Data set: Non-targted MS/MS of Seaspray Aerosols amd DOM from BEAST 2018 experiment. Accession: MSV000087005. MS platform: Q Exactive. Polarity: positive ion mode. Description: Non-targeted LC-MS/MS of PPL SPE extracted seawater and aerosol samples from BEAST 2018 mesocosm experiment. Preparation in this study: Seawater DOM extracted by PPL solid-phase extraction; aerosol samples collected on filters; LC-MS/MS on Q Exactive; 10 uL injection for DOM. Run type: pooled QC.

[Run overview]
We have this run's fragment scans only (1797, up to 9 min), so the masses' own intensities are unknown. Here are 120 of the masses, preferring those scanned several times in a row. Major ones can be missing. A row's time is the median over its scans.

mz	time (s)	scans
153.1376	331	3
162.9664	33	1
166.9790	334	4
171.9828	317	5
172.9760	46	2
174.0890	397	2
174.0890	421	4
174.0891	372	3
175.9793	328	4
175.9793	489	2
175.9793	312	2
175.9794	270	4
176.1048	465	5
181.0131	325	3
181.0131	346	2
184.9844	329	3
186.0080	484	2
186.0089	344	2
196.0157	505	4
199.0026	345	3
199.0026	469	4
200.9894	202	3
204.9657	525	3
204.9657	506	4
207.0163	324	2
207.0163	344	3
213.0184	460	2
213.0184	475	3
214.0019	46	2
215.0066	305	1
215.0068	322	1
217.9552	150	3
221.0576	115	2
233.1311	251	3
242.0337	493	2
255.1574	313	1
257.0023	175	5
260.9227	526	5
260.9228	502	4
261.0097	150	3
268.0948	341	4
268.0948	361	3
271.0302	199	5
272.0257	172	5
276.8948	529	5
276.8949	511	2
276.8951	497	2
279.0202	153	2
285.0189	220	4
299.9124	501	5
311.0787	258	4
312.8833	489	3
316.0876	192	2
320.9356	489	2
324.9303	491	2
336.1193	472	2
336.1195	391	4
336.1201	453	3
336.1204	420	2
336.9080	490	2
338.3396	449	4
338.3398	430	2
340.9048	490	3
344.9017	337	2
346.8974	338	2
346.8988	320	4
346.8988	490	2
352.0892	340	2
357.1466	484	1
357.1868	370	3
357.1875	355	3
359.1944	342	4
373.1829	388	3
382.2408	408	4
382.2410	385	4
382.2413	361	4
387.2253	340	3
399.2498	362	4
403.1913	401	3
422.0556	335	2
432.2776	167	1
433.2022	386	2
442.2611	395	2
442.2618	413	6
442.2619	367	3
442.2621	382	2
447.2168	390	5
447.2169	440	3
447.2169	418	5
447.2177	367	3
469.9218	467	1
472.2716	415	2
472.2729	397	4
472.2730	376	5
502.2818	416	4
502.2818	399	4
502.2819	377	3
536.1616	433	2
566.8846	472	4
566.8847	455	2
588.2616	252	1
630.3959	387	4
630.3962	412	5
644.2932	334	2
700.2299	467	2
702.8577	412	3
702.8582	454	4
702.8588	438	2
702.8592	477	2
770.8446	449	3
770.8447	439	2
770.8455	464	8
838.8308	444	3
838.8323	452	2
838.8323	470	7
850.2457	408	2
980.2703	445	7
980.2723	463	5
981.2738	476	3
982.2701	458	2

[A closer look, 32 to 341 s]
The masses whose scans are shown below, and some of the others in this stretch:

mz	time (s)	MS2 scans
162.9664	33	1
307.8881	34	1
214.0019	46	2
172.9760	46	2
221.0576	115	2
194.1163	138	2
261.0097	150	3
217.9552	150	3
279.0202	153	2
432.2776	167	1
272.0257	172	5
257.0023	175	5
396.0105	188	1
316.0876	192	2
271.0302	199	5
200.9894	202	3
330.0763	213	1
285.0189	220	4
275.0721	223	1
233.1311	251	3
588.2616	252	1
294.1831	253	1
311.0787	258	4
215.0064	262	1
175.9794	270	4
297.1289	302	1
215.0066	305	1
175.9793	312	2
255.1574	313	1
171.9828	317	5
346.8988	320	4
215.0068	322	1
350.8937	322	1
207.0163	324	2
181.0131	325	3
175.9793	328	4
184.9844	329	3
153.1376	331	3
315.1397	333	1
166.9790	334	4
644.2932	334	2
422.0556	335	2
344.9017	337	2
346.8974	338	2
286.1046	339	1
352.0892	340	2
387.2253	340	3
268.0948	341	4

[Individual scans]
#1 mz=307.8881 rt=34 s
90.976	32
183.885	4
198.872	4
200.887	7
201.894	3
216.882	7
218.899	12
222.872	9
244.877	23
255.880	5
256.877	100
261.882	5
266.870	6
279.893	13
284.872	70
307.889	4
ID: Reads as inorganic or metal-containing ion.

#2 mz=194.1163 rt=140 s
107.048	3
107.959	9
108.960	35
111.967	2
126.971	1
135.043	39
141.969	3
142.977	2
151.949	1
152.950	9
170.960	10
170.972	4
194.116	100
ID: Composition C11H16NO2+; not identified further.

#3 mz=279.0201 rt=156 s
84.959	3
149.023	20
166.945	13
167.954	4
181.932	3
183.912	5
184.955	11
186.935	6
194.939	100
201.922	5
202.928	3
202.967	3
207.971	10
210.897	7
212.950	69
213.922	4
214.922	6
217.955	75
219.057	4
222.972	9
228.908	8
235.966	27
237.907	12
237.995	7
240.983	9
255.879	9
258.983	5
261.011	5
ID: Reads as inorganic or metal-containing ion.

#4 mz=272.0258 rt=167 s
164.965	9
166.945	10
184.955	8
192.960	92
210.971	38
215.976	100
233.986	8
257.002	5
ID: Reads as inorganic or metal-containing ion.

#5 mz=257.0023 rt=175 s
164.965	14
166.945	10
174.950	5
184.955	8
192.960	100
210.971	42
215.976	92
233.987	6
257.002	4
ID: Reads as inorganic or metal-containing ion.

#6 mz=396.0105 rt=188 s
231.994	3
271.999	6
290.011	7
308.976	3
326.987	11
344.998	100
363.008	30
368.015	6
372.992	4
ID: Ranked ion formulas (unconfirmed): C15H11FN3O5S2+, score 0.09. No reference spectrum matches.

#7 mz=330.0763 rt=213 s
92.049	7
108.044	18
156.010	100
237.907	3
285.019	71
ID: Losses from the precursor: C2H7N to 285.019. No formula scored well. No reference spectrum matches.

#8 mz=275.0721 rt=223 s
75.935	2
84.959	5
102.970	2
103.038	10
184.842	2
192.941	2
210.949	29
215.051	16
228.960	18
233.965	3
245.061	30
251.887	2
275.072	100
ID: Ion formula probably C9H16NaO8+.
Ranked candidates for C9H16O8 [M+Na]+:
  acetyloxymethoxymethoxymethoxymethoxymethyl acetate, CC(=O)OCOCOCOCOCOC(C)=O (35%)
  CC(=O)OCOCOC(CO)CC(=O)OCO (4%)
  something else (61%)
Peak assignments:
  275.072 C9H16NaO8+ precursor
  245.061 C8H14NaO7+ loss of CH2O
  215.051 C7H12NaO6+ loss of C2H4O2
  103.038 C4H7O3+ loss of C5H9NaO5

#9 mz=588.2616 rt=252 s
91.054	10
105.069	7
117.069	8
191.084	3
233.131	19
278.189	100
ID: Formula only (level 4): ion C27H42NO13+; adduct uncertain.
Peak assignments:
  278.189 C20H24N+
  233.131 C18H17+
  117.069 C9H9+
  105.069 C8H9+
  91.054 C7H7+

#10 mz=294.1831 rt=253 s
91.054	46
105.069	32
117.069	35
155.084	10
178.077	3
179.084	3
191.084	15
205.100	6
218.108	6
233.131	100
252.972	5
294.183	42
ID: Composition C20H24NO+; not identified further. Class: Dibenzocycloheptenes.
Peak assignments:
  294.183 C20H24NO+ precursor
  233.131 C18H17+ loss of C2H7NO
  205.100 C16H13+ loss of C4H11NO
  191.084 C15H11+ loss of C5H13NO
  155.084 C12H11+ loss of C8H13NO
  117.069 C9H9+ loss of C11H15NO
  105.069 C8H9+ loss of C12H15NO
  91.054 C7H7+

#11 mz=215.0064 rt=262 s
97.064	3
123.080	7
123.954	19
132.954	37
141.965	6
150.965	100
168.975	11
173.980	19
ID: Reads as inorganic or metal-containing ion.

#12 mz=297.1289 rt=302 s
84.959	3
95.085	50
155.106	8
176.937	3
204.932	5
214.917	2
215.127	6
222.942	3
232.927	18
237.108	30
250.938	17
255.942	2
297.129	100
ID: C13H22NaO6+; most likely C13H22O6 as [M+Na]+. No structure assigned. Class: Carboxylic acids and derivatives.
Ranked candidates for C13H22O6 [M+Na]+:
  2,2-bis(acetyloxymethyl)pentyl acetate, CCCC(COC(C)=O)(COC(C)=O)COC(C)=O (14%)
  4,7-diacetyloxyheptyl acetate, CC(=O)OCCCC(CCCOC(C)=O)OC(C)=O (6%)
  (3,5-diacetyloxy-2,4-dimethylpentyl) acetate, CC(=O)OCC(C)C(OC(C)=O)C(C)COC(C)=O (6%)
  CCCCC(OC(C)=O)C(COC(C)=O)OC(C)=O (in silico) (6%)
  something else (68%)
Peak assignments:
  297.129 C13H22NaO6+ precursor
  237.108 C11H18NaO4+ loss of C2H4O2
  215.127 C11H19O4+ loss of C2H3NaO2
  155.106 C9H15O2+ loss of C4H7NaO4
  95.085 C7H11+

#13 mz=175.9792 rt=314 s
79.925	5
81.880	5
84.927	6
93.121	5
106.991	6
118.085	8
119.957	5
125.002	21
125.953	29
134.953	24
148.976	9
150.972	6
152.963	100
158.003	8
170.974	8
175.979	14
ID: Reads as inorganic or metal-containing ion. A better scan would help confirm this.

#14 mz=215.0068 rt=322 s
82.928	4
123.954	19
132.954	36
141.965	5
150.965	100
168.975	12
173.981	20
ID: Reads as inorganic or metal-containing ion.

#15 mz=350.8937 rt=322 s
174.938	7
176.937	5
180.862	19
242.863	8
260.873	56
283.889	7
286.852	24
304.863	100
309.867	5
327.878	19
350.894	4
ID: Reads as inorganic or metal-containing ion.

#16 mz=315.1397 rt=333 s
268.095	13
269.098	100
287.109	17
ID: Ion formula probably C18H20NO4+. The selected precursor is its M+1 isotope peak.

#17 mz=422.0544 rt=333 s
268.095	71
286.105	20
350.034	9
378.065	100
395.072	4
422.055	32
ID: Losses from the precursor: CO2 to 378.065. Ranked ion formulas (unconfirmed): C18H17ClN3O5S+, score 0.13. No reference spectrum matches.

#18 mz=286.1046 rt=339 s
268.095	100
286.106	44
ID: Ion formula probably C16H16NO4+. This ion alone may not settle the call.
Peak assignments:
  286.106 C16H16NO4+ precursor
  268.095 C16H14NO3+ loss of H2O

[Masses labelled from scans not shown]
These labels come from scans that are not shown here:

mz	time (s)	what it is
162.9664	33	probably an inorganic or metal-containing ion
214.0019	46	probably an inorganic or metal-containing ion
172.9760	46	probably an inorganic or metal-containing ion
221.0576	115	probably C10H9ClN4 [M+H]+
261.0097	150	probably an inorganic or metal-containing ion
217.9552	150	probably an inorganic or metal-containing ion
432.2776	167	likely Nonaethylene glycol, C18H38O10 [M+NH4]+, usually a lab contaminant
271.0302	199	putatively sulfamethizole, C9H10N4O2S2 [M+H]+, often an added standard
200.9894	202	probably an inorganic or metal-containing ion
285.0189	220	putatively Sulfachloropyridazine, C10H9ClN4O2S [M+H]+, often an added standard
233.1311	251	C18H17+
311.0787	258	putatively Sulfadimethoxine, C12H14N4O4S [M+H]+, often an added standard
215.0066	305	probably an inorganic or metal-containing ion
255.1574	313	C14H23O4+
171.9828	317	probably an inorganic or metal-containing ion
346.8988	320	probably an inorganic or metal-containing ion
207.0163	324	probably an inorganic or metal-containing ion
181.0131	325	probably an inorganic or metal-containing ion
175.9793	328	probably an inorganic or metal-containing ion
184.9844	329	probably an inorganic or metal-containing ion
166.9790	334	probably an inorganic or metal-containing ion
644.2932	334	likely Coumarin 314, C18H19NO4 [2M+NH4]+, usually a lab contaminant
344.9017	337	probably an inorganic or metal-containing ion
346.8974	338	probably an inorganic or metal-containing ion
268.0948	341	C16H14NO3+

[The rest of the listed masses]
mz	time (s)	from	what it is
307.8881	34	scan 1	probably an inorganic or metal-containing ion
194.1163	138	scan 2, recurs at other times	probably C11H16NO2+ (perhaps background, or a peak's tail)
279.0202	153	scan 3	probably an inorganic or metal-containing ion
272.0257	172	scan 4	probably an inorganic or metal-containing ion
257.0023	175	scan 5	probably an inorganic or metal-containing ion
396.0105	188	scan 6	no label
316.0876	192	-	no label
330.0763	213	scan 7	no label
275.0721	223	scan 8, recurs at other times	tentatively C9H16NaO8+ (perhaps background, or a peak's tail)
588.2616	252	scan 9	C27H42NO13+
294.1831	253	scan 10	C20H24NO+
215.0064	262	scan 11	probably an inorganic or metal-containing ion
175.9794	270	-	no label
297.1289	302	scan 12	probably C13H22O6 [M+Na]+
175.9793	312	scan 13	probably an inorganic or metal-containing ion
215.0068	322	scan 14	probably an inorganic or metal-containing ion
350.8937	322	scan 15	probably an inorganic or metal-containing ion
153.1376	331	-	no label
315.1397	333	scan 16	perhaps an isotope peak of C18H20NO4+
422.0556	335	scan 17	no label
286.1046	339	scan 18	tentatively C16H16NO4+
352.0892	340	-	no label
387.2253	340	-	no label